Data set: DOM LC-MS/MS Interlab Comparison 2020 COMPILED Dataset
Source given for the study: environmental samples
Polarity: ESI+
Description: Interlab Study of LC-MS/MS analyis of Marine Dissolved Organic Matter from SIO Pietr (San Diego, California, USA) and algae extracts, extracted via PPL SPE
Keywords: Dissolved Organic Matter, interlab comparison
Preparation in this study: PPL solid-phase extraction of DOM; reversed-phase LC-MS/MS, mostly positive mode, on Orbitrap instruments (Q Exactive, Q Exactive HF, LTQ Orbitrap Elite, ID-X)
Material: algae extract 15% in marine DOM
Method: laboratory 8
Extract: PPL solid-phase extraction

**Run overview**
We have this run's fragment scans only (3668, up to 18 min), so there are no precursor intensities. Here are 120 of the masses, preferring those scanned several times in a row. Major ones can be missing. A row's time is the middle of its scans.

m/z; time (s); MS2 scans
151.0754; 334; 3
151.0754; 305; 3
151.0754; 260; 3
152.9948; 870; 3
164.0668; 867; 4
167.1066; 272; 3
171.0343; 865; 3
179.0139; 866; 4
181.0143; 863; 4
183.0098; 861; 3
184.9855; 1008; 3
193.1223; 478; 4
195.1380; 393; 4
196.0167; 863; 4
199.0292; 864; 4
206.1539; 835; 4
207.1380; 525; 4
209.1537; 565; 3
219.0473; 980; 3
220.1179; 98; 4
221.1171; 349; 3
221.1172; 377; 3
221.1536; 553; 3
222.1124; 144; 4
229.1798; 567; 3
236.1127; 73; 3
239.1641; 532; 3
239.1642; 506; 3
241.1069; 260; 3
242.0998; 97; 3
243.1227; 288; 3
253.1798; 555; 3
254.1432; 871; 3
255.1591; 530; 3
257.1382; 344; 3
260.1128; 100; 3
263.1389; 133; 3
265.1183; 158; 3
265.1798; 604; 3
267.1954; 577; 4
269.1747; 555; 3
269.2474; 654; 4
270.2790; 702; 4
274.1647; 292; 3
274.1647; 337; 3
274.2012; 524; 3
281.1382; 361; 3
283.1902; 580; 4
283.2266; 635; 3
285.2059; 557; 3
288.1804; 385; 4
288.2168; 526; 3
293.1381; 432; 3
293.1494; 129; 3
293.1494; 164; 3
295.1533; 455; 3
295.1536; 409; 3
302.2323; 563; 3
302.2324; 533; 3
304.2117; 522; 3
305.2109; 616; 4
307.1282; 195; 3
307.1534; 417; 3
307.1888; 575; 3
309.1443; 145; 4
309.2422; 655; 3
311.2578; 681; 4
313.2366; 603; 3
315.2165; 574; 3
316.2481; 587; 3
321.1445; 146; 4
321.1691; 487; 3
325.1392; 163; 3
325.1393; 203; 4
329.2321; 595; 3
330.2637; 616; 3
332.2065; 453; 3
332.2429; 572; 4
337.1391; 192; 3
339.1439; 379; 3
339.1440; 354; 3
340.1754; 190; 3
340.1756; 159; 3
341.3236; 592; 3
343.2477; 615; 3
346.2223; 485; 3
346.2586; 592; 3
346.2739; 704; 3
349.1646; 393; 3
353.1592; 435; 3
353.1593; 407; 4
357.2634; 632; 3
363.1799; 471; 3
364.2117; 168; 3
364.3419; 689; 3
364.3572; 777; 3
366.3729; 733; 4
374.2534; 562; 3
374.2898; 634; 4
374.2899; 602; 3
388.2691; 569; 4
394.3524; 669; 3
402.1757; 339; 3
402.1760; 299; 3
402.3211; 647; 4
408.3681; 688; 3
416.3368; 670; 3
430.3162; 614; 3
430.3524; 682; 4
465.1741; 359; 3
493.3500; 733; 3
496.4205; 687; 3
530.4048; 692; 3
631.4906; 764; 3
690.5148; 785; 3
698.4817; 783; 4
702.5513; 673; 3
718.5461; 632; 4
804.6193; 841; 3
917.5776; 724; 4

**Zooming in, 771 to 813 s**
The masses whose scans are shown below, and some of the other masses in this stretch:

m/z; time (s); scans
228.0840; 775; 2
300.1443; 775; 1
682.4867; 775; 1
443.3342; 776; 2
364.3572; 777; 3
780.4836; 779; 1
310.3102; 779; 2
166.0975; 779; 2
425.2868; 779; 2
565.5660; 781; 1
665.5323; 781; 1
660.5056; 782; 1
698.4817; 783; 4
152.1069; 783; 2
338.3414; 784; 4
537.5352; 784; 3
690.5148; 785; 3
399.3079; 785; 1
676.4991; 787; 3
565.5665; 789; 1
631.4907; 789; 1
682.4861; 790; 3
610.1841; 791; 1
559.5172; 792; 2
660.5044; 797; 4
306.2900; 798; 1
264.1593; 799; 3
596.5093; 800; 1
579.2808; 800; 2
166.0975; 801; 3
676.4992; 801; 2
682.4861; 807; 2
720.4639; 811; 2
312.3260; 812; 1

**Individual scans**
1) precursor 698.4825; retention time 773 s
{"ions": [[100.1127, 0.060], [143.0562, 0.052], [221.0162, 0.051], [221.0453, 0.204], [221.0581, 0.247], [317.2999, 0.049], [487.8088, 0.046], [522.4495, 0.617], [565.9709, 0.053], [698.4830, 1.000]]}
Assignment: Likely formula C36H69NO10 ([M+Na]+, ion C36H69NNaO10+). This ion alone may not settle the call.
Fragment ions:
  100.1127 C6H14N+
  221.0453 C11H9O5+
  522.4495 C30H61NNaO4+
  698.4830 precursor

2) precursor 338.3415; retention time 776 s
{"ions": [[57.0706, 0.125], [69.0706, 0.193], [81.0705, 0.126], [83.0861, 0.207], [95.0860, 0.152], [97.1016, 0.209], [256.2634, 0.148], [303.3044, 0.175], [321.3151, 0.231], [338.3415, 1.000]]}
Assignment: Likely formula C22H43NO ([M+H]+, ion C22H44NO+).
Fragment ions:
  57.0706 C4H9+
  69.0706 C5H9+
  81.0705 C6H9+
  83.0861 C6H11+
  95.0860 C7H11+
  97.1016 C7H13+
  256.2634 C16H34NO+
  303.3044 C22H39+
  321.3151 C22H41O+
  338.3415 precursor

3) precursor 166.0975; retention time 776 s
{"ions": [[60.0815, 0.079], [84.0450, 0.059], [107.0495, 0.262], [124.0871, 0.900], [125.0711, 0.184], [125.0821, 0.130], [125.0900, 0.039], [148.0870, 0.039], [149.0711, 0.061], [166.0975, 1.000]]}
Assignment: Likely formula C8H11N3O ([M+H]+, ion C8H12N3O+).
Fragment ions:
  84.0450 C4H6NO+
  107.0495 C7H7O+
  124.0871 C6H10N3+
  125.0711 C6H9N2O+
  148.0870 C8H10N3+
  149.0711 C8H9N2O+
  166.0975 precursor
Candidates for C8H11N3O [M+H]+, with the chance of each:
  N-(2,5-dimethylpyrimidin-4-yl)acetamide, CC(=O)Nc1nc(C)ncc1C (in silico) (0.09)
  CC(=O)Nc1cnc(C)nc1C (in silico) (0.04)
  CC(=O)Nc1nc(C)cnc1C (in silico) (0.04)
  something else (0.83)

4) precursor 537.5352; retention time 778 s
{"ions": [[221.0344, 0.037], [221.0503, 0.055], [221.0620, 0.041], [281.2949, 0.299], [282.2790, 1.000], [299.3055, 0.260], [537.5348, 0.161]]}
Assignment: Likely N-[2-(hexadecanoylamino)ethyl]hexadecanamide, CCCCCCCCCCCCCCCC(=O)NCCNC(=O)CCCCCCCCCCCCCCC or a close isomer (C34H68N2O2, [M+H]+).
Fragment ions:
  281.2949 C18H37N2+
  282.2790 C18H36NO+
  299.3055 C18H39N2O+
  537.5348 precursor

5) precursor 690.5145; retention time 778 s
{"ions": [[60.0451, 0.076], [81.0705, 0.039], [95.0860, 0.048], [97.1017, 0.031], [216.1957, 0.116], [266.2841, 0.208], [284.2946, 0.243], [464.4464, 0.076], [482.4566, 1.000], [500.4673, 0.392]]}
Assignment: Probably HexCer 31:1;O4, C37H71NO10, as [M+H]+.
Fragment ions:
  60.0451 C2H6NO+
  95.0860 C7H11+
  216.1957 C12H26NO2+
  266.2841 C18H36N+
  284.2946 C18H38NO+
  464.4464 C30H58NO2+
  482.4566 C30H60NO3+
  500.4673 C30H62NO4+

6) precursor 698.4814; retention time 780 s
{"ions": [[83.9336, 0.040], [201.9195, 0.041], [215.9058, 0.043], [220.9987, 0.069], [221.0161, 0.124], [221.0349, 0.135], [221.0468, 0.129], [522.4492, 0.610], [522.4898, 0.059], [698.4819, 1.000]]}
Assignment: Likely formula C36H69NO10 ([M+Na]+, ion C36H69NNaO10+). This ion alone may not settle the call.
Fragment ions:
  221.0161 C6H7NO8+•
  522.4492 C30H61NNaO4+
  522.4898 C33H64NO3+
  698.4819 precursor

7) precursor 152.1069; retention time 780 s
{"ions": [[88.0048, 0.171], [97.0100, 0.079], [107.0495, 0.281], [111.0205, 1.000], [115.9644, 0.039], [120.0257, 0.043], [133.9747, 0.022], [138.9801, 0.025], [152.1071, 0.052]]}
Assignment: Ion formula probably C9H14NO+. Much of the strong signal is not assigned to this ion.

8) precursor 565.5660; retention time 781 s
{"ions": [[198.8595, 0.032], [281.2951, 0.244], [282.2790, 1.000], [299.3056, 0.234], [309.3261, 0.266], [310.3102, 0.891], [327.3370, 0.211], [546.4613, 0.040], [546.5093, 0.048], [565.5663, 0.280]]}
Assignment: Likely N-[2-(hexadecanoylamino)ethyl]octadecanamide, CCCCCCCCCCCCCCCCCC(=O)NCCNC(=O)CCCCCCCCCCCCCCC or a close isomer (C36H72N2O2, [M+H]+).
Fragment ions:
  281.2951 C18H37N2+
  282.2790 C18H36NO+
  299.3056 C18H39N2O+
  309.3261 C20H41N2+
  310.3102 C20H40NO+
  327.3370 C20H43N2O+
  565.5663 precursor

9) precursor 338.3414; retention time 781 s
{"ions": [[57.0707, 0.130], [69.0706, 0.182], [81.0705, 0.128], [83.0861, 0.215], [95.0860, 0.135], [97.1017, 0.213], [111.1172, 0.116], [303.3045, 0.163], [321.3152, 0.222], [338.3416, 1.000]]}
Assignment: Likely formula C22H43NO ([M+H]+, ion C22H44NO+).
Fragment ions:
  57.0707 C4H9+
  69.0706 C5H9+
  81.0705 C6H9+
  83.0861 C6H11+
  95.0860 C7H11+
  97.1017 C7H13+
  111.1172 C8H15+
  303.3045 C22H39+
  321.3152 C22H41O+
  338.3416 precursor

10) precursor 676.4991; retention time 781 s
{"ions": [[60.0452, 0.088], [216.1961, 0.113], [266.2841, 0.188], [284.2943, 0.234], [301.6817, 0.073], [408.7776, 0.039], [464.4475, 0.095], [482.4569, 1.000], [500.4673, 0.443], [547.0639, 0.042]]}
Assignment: Likely formula C36H69NO10 ([M+H]+, ion C36H70NO10+).
Fragment ions:
  60.0452 C2H6NO+
  216.1961 C12H26NO2+
  266.2841 C18H36N+
  464.4475 C30H58NO2+
  482.4569 C30H60NO3+
  500.4673 C30H62NO4+
Candidates for C36H69NO10 [M+H]+, with the chance of each:
  CCCCCCCCCCCCCCCC(O)C(COC1OC(C(=O)O)C(O)C(O)C1O)NC(=O)C(O)CCCCCCCCCC (in silico) (0.19)
  something else (0.81)

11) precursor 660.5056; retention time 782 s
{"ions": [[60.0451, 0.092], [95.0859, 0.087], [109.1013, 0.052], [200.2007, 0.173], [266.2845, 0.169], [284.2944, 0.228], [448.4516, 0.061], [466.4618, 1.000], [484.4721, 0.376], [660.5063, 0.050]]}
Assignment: Likely formula C36H69NO9 ([M+H]+, ion C36H70NO9+).
Fragment ions:
  60.0451 C2H6NO+
  95.0859 C7H11+
  109.1013 C8H13+
  200.2007 C12H26NO+
  266.2845 C18H36N+
  448.4516 C30H58NO+
  466.4618 C30H60NO2+
  484.4721 C30H62NO3+
  660.5063 precursor
Candidates for C36H69NO9 [M+H]+, with the chance of each:
  CCCCCCCCCCCCCCCC(O)C(COC1OC(C(=O)O)C(O)C(O)C1O)NC(=O)CCCCCCCCCCC (in silico) (0.20)
  something else (0.80)

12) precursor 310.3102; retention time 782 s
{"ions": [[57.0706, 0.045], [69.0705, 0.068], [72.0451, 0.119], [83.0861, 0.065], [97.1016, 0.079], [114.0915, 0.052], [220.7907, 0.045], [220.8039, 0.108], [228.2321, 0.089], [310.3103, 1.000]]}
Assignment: Composition C20H40NO+; not identified further. Possibly formed in the source.
Fragment ions:
  57.0706 C4H9+
  69.0705 C5H9+
  72.0451 C3H6NO+
  83.0861 C6H11+
  97.1016 C7H13+
  114.0915 C6H12NO+
  228.2321 C14H30NO+
  310.3103 precursor

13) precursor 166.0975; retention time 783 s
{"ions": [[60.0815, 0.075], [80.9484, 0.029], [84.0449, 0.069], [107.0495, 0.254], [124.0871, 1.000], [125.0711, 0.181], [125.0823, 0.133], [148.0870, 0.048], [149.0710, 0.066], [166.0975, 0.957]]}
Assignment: Likely formula C8H11N3O ([M+H]+, ion C8H12N3O+).
Fragment ions:
  84.0449 C4H6NO+
  107.0495 C7H7O+
  124.0871 C6H10N3+
  125.0711 C6H9N2O+
  148.0870 C8H10N3+
  149.0710 C8H9N2O+
  166.0975 precursor
Candidates for C8H11N3O [M+H]+, with the chance of each:
  N-(2,5-dimethylpyrimidin-4-yl)acetamide, CC(=O)Nc1nc(C)ncc1C (in silico) (0.09)
  CC(=O)Nc1cnc(C)nc1C (in silico) (0.04)
  CC(=O)Nc1nc(C)cnc1C (in silico) (0.04)
  something else (0.83)

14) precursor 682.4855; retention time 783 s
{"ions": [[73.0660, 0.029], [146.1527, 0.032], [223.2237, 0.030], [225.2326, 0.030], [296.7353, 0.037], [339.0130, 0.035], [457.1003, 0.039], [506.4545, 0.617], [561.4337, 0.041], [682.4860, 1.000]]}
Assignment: Likely formula C36H69NO9 ([M+Na]+, ion C36H69NNaO9+). This ion alone may not settle the call.
Fragment ions:
  506.4545 C30H61NNaO3+
  682.4860 precursor

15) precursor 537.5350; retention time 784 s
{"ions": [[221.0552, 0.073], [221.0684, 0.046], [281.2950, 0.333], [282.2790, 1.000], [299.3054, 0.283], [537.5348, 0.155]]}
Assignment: Likely N-[2-(hexadecanoylamino)ethyl]hexadecanamide, CCCCCCCCCCCCCCCC(=O)NCCNC(=O)CCCCCCCCCCCCCCC or a close isomer (C34H68N2O2, [M+H]+).
Fragment ions:
  281.2950 C18H37N2+
  282.2790 C18H36NO+
  299.3054 C18H39N2O+
  537.5348 precursor

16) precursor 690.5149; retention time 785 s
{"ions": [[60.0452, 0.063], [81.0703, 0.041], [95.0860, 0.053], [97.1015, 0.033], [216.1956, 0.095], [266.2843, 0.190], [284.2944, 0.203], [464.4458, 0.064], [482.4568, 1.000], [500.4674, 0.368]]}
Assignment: Probably HexCer 31:1;O4, C37H71NO10, as [M+H]+.
Fragment ions:
  60.0452 C2H6NO+
  81.0703 C6H9+
  95.0860 C7H11+
  216.1956 C12H26NO2+
  266.2843 C18H36N+
  464.4458 C30H58NO2+
  482.4568 C30H60NO3+
  500.4674 C30H62NO4+

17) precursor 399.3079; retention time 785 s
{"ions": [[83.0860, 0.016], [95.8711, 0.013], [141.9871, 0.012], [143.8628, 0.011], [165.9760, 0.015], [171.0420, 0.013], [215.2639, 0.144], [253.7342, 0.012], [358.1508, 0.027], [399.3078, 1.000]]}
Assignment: Composition C21H44NaO5+; not identified further. This ion alone may not settle the call.

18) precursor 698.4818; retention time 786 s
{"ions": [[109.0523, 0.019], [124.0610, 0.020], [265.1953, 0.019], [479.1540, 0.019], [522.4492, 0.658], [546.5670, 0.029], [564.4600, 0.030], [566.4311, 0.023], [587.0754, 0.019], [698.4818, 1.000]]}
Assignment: Likely formula C36H69NO10 ([M+Na]+, ion C36H69NNaO10+). This ion alone may not settle the call.
Fragment ions:
  522.4492 C30H61NNaO4+
  564.4600 C32H63NNaO5+
  698.4818 precursor

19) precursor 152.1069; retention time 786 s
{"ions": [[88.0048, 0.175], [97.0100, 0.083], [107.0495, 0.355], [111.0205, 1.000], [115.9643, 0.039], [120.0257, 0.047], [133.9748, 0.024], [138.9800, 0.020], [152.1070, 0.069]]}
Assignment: Ion formula probably C9H14NO+. Much of the strong signal is not assigned to this ion.

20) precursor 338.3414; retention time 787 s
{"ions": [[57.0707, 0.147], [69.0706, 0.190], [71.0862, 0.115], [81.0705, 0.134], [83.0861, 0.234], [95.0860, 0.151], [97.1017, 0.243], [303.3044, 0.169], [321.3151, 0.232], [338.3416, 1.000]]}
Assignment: Likely formula C22H43NO ([M+H]+, ion C22H44NO+). Likely class: Fatty Acyls.
Fragment ions:
  57.0707 C4H9+
  69.0706 C5H9+
  71.0862 C5H11+
  81.0705 C6H9+
  83.0861 C6H11+
  95.0860 C7H11+
  97.1017 C7H13+
  303.3044 C22H39+
  321.3151 C22H41O+
  338.3416 precursor

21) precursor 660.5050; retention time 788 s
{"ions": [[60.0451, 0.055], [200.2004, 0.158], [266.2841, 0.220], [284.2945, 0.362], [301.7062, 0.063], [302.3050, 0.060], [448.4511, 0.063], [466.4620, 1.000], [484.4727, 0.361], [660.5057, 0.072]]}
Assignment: Likely formula C36H69NO9 ([M+H]+, ion C36H70NO9+).
Fragment ions:
  60.0451 C2H6NO+
  200.2004 C12H26NO+
  266.2841 C18H36N+
  284.2945 C18H38NO+
  448.4511 C30H58NO+
  466.4620 C30H60NO2+
  484.4727 C30H62NO3+
  660.5057 precursor
Candidates for C36H69NO9 [M+H]+, with the chance of each:
  CCCCCCCCCCCCCCCC(O)C(COC1OC(C(=O)O)C(O)C(O)C1O)NC(=O)CCCCCCCCCCC (in silico) (0.20)
  something else (0.80)

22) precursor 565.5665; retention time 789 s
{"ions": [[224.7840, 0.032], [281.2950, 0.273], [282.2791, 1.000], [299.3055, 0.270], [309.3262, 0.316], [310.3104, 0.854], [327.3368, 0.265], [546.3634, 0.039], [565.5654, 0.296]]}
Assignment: Likely N-[2-(hexadecanoylamino)ethyl]octadecanamide, CCCCCCCCCCCCCCCCCC(=O)NCCNC(=O)CCCCCCCCCCCCCCC or a close isomer (C36H72N2O2, [M+H]+).
Fragment ions:
  281.2950 C18H37N2+
  282.2791 C18H36NO+
  299.3055 C18H39N2O+
  309.3262 C20H41N2+
  310.3104 C20H40NO+
  327.3368 C20H43N2O+
  565.5654 precursor

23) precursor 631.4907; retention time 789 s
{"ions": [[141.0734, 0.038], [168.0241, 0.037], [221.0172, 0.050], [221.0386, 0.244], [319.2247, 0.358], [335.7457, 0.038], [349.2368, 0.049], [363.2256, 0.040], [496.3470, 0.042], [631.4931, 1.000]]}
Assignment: Ion formula probably C37H68NaO6+.

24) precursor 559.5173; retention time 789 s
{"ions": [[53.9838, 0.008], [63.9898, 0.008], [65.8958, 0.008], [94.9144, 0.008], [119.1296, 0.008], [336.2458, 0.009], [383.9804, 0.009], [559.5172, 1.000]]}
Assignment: Composition C34H68N2NaO2+; not identified further. This ion alone may not settle the call.

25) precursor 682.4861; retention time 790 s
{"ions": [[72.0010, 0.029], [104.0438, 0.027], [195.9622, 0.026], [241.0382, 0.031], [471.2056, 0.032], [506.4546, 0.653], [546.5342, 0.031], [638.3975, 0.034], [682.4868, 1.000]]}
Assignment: Likely formula C36H69NO9 ([M+Na]+, ion C36H69NNaO9+). This ion alone may not settle the call.
Fragment ions:
  506.4546 C30H61NNaO3+
  682.4868 precursor

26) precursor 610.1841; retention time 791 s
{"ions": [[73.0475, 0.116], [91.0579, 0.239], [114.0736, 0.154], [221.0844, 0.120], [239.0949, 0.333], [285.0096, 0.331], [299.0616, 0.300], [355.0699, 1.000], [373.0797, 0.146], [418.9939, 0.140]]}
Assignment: Likely siloxane background ion.

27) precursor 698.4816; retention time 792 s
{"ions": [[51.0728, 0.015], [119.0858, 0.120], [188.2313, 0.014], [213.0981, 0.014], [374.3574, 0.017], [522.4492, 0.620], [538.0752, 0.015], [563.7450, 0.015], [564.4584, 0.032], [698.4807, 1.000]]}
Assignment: Likely formula C36H69NO10 ([M+Na]+, ion C36H69NNaO10+). This ion alone may not settle the call.
Fragment ions:
  119.0858 C9H11+
  522.4492 C30H61NNaO4+
  698.4807 precursor

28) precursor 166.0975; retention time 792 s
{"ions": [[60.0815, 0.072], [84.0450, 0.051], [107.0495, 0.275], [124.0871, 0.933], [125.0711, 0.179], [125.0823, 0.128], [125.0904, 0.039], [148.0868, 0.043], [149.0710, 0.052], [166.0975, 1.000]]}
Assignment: Likely formula C8H11N3O ([M+H]+, ion C8H12N3O+).
Fragment ions:
  84.0450 C4H6NO+
  107.0495 C7H7O+
  124.0871 C6H10N3+
  125.0711 C6H9N2O+
  148.0868 C8H10N3+
  149.0710 C8H9N2O+
  166.0975 precursor
Candidates for C8H11N3O [M+H]+, with the chance of each:
  N-(2,5-dimethylpyrimidin-4-yl)acetamide, CC(=O)Nc1nc(C)ncc1C (in silico) (0.09)
  CC(=O)Nc1cnc(C)nc1C (in silico) (0.04)
  CC(=O)Nc1nc(C)cnc1C (in silico) (0.04)
  something else (0.83)

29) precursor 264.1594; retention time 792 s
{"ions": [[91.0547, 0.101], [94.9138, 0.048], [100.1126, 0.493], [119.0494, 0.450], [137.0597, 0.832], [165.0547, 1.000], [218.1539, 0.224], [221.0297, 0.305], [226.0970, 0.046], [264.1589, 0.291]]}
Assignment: Likely formula C15H21NO3 ([M+H]+, ion C15H22NO3+). Likely class: Carboxylic acids and derivatives.
Fragment ions:
  91.0547 C7H7+
  100.1126 C6H14N+
  119.0494 C8H7O+
  137.0597 C8H9O2+
  165.0547 C9H9O3+
  218.1539 C14H20NO+
  264.1589 precursor
Candidates for C15H21NO3 [M+H]+, with the chance of each:
  2-(cyclohexylamino)-2-(4-hydroxyphenyl)propanoic acid, CC(NC1CCCCC1)(C(=O)O)c1ccc(O)cc1 (0.21)
  something else (0.79)

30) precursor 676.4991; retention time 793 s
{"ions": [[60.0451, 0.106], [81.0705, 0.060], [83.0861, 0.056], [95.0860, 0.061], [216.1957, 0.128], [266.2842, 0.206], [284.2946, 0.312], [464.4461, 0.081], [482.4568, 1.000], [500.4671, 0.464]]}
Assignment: Likely formula C36H69NO10 ([M+H]+, ion C36H70NO10+).
Fragment ions:
  60.0451 C2H6NO+
  81.0705 C6H9+
  83.0861 C6H11+
  95.0860 C7H11+
  216.1957 C12H26NO2+
  266.2842 C18H36N+
  284.2946 C18H38NO+
  464.4461 C30H58NO2+
  482.4568 C30H60NO3+
  500.4671 C30H62NO4+
Candidates for C36H69NO10 [M+H]+, with the chance of each:
  CCCCCCCCCCCCCCCC(O)C(COC1OC(C(=O)O)C(O)C(O)C1O)NC(=O)C(O)CCCCCCCCCC (in silico) (0.19)
  something else (0.81)

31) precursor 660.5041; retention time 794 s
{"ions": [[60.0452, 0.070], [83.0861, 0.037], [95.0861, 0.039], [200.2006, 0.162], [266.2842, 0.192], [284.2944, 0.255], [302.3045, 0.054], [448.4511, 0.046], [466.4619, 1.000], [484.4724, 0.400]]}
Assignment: Likely formula C36H69NO9 ([M+H]+, ion C36H70NO9+).
Fragment ions:
  60.0452 C2H6NO+
  200.2006 C12H26NO+
  266.2842 C18H36N+
  448.4511 C30H58NO+
  466.4619 C30H60NO2+
  484.4724 C30H62NO3+
Candidates for C36H69NO9 [M+H]+, with the chance of each:
  CCCCCCCCCCCCCCCC(O)C(COC1OC(C(=O)O)C(O)C(O)C1O)NC(=O)CCCCCCCCCCC (in silico) (0.20)
  something else (0.80)

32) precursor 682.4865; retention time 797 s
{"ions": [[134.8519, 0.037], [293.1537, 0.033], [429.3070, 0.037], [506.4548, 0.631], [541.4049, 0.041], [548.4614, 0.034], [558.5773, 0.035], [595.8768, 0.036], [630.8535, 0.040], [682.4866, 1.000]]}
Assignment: Likely formula C36H69NO9 ([M+Na]+, ion C36H69NNaO9+). This ion alone may not settle the call.
Fragment ions:
  293.1537 C20H21O2+
  506.4548 C30H61NNaO3+
  682.4866 precursor

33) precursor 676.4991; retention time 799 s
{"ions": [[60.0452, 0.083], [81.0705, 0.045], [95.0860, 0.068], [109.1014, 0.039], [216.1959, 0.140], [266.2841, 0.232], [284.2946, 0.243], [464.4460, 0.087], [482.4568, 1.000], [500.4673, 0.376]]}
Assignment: Likely formula C36H69NO10 ([M+H]+, ion C36H70NO10+).
Fragment ions:
  60.0452 C2H6NO+
  81.0705 C6H9+
  95.0860 C7H11+
  216.1959 C12H26NO2+
  266.2841 C18H36N+
  284.2946 C18H38NO+
  464.4460 C30H58NO2+
  482.4568 C30H60NO3+
  500.4673 C30H62NO4+
Candidates for C36H69NO10 [M+H]+, with the chance of each:
  CCCCCCCCCCCCCCCC(O)C(COC1OC(C(=O)O)C(O)C(O)C1O)NC(=O)C(O)CCCCCCCCCC (in silico) (0.19)
  something else (0.81)

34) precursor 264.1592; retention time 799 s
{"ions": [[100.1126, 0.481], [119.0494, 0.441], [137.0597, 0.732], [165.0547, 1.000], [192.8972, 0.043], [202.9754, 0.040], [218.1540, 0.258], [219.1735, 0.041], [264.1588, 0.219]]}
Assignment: Likely formula C15H21NO3 ([M+H]+, ion C15H22NO3+). Likely class: Carboxylic acids and derivatives.
Fragment ions:
  100.1126 C6H14N+
  119.0494 C8H7O+
  137.0597 C8H9O2+
  165.0547 C9H9O3+
  218.1540 C14H20NO+
  264.1588 precursor
Candidates for C15H21NO3 [M+H]+, with the chance of each:
  2-(cyclohexylamino)-2-(4-hydroxyphenyl)propanoic acid, CC(NC1CCCCC1)(C(=O)O)c1ccc(O)cc1 (0.21)
  something else (0.79)

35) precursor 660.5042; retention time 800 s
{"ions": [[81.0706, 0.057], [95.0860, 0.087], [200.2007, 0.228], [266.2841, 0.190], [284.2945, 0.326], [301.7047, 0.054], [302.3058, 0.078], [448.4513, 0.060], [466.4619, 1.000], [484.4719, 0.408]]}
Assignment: Likely formula C36H69NO9 ([M+H]+, ion C36H70NO9+).
Fragment ions:
  81.0706 C6H9+
  95.0860 C7H11+
  200.2007 C12H26NO+
  266.2841 C18H36N+
  284.2945 C18H38NO+
  302.3058 C18H40NO2+
  448.4513 C30H58NO+
  466.4619 C30H60NO2+
Candidates for C36H69NO9 [M+H]+, with the chance of each:
  CCCCCCCCCCCCCCCC(O)C(COC1OC(C(=O)O)C(O)C(O)C1O)NC(=O)CCCCCCCCCCC (in silico) (0.20)
  something else (0.80)

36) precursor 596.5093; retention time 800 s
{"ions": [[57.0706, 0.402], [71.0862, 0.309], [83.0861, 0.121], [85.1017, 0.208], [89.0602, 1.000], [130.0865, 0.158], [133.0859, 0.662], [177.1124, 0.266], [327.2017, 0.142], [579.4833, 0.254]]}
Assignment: Likely formula C32H66O8 ([M+NH4]+, ion C32H70NO8+).
Fragment ions:
  57.0706 C4H9+
  71.0862 C5H11+
  83.0861 C6H11+
  85.1017 C6H13+
  327.2017 C14H31O8+
  579.4833 C32H67O8+

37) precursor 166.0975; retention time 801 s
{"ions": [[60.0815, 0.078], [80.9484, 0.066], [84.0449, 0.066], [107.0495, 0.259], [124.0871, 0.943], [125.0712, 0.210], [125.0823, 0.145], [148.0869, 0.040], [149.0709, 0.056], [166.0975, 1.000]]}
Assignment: Likely formula C8H11N3O ([M+H]+, ion C8H12N3O+).
Fragment ions:
  84.0449 C4H6NO+
  107.0495 C7H7O+
  124.0871 C6H10N3+
  125.0712 C6H9N2O+
  148.0869 C8H10N3+
  149.0709 C8H9N2O+
  166.0975 precursor
Candidates for C8H11N3O [M+H]+, with the chance of each:
  N-(2,5-dimethylpyrimidin-4-yl)acetamide, CC(=O)Nc1nc(C)ncc1C (in silico) (0.09)
  CC(=O)Nc1cnc(C)nc1C (in silico) (0.04)
  CC(=O)Nc1nc(C)cnc1C (in silico) (0.04)
  something else (0.83)

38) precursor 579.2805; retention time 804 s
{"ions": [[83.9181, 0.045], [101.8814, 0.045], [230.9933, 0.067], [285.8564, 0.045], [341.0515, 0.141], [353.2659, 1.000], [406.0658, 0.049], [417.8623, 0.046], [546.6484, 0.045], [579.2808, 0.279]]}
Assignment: A weak lead: SQMG 16:0, C25H48O11S, [M+Na]+. A better scan would help confirm this.
Fragment ions:
  341.0515 C9H18NaO10S+
  353.2659 C19H38NaO4+
  579.2808 precursor

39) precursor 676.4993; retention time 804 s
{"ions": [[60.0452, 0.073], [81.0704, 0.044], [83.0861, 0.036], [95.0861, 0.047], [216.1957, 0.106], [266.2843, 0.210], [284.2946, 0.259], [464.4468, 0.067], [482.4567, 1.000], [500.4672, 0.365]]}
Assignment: Likely formula C36H69NO10 ([M+H]+, ion C36H70NO10+).
Fragment ions:
  60.0452 C2H6NO+
  81.0704 C6H9+
  95.0861 C7H11+
  216.1957 C12H26NO2+
  266.2843 C18H36N+
  284.2946 C18H38NO+
  464.4468 C30H58NO2+
  482.4567 C30H60NO3+
  500.4672 C30H62NO4+
Candidates for C36H69NO10 [M+H]+, with the chance of each:
  CCCCCCCCCCCCCCCC(O)C(COC1OC(C(=O)O)C(O)C(O)C1O)NC(=O)C(O)CCCCCCCCCC (in silico) (0.19)
  something else (0.81)

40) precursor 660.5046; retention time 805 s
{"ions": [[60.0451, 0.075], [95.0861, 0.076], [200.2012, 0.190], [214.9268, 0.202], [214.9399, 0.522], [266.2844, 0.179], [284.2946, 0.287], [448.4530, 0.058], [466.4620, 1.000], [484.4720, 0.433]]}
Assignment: Likely formula C36H69NO9 ([M+H]+, ion C36H70NO9+). Likely class: Sphingolipids.
Fragment ions:
  60.0451 C2H6NO+
  95.0861 C7H11+
  200.2012 C12H26NO+
  266.2844 C18H36N+
  284.2946 C18H38NO+
  448.4530 C30H58NO+
  466.4620 C30H60NO2+
  484.4720 C30H62NO3+
Candidates for C36H69NO9 [M+H]+, with the chance of each:
  CCCCCCCCCCCCCCCC(O)C(COC1OC(C(=O)O)C(O)C(O)C1O)NC(=O)CCCCCCCCCCC (in silico) (0.20)
  something else (0.80)

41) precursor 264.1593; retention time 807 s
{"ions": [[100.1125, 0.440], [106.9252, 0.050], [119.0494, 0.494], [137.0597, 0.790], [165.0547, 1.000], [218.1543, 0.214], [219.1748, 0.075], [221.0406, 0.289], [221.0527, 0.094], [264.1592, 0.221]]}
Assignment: Likely formula C15H21NO3 ([M+H]+, ion C15H22NO3+).
Fragment ions:
  100.1125 C6H14N+
  119.0494 C8H7O+
  137.0597 C8H9O2+
  165.0547 C9H9O3+
  218.1543 C14H20NO+
  264.1592 precursor
Candidates for C15H21NO3 [M+H]+, with the chance of each:
  2-(cyclohexylamino)-2-(4-hydroxyphenyl)propanoic acid, CC(NC1CCCCC1)(C(=O)O)c1ccc(O)cc1 (0.21)
  something else (0.79)

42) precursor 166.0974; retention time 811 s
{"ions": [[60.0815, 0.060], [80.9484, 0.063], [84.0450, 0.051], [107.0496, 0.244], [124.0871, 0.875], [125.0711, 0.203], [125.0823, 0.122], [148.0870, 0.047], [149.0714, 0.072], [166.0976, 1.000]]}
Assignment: Likely formula C8H11N3O ([M+H]+, ion C8H12N3O+).
Fragment ions:
  84.0450 C4H6NO+
  107.0496 C7H7O+
  124.0871 C6H10N3+
  125.0711 C6H9N2O+
  148.0870 C8H10N3+
  149.0714 C8H9N2O+
  166.0976 precursor
Candidates for C8H11N3O [M+H]+, with the chance of each:
  N-(2,5-dimethylpyrimidin-4-yl)acetamide, CC(=O)Nc1nc(C)ncc1C (in silico) (0.09)
  CC(=O)Nc1cnc(C)nc1C (in silico) (0.04)
  CC(=O)Nc1nc(C)cnc1C (in silico) (0.04)
  something else (0.83)

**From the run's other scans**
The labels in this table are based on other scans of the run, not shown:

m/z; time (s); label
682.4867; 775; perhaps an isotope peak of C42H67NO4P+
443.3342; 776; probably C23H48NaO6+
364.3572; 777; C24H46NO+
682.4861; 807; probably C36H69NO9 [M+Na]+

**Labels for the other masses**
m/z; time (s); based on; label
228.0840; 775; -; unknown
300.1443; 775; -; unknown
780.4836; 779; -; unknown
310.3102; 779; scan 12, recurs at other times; C20H40NO+ (perhaps background, or a peak's tail)
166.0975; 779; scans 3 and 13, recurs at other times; probably C8H11N3O [M+H]+ (perhaps background, or a peak's tail)
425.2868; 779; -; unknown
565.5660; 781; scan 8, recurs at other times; likely N-[2-(hexadecanoylamino)ethyl]octadecanamide or an isomer, C36H72N2O2 [M+H]+, usually a lab contaminant (perhaps background, or a peak's tail)
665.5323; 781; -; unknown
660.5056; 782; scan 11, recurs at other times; probably C36H69NO9 [M+H]+ (perhaps background, or a peak's tail)
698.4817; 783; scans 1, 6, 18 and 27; probably C36H69NO10 [M+Na]+
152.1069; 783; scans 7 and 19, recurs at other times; tentatively C9H14NO+ (the spectrum may be mixed) (perhaps background, or a peak's tail)
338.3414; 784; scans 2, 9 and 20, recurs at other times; probably C22H43NO [M+H]+ (perhaps background, or a peak's tail)
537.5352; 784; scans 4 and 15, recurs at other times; likely N-[2-(hexadecanoylamino)ethyl]hexadecanamide or an isomer, C34H68N2O2 [M+H]+, usually a lab contaminant (perhaps background, or a peak's tail)
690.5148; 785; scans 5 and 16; likely HexCer 31:1;O4, C37H71NO10 [M+H]+
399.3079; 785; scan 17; probably C21H44NaO5+
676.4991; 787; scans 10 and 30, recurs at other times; probably C36H69NO10 [M+H]+ (perhaps background, or a peak's tail)
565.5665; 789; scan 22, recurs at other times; likely N-[2-(hexadecanoylamino)ethyl]octadecanamide or an isomer, C36H72N2O2 [M+H]+, usually a lab contaminant (perhaps background, or a peak's tail)
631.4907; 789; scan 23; tentatively C37H68NaO6+
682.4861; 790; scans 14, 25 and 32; probably C36H69NO9 [M+Na]+
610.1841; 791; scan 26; probably a siloxane background ion
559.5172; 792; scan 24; probably C34H68N2NaO2+
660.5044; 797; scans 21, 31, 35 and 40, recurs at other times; probably C36H69NO9 [M+H]+ (perhaps background, or a peak's tail)
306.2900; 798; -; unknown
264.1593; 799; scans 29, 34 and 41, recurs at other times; probably C15H21NO3 [M+H]+ (perhaps background, or a peak's tail)
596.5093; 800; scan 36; probably C32H66O8 [M+NH4]+
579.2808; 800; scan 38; tentatively SQMG 16:0, C25H48O11S [M+Na]+
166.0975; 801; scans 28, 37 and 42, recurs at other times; probably C8H11N3O [M+H]+ (perhaps background, or a peak's tail)
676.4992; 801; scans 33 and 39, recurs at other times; probably C36H69NO10 [M+H]+ (perhaps background, or a peak's tail)
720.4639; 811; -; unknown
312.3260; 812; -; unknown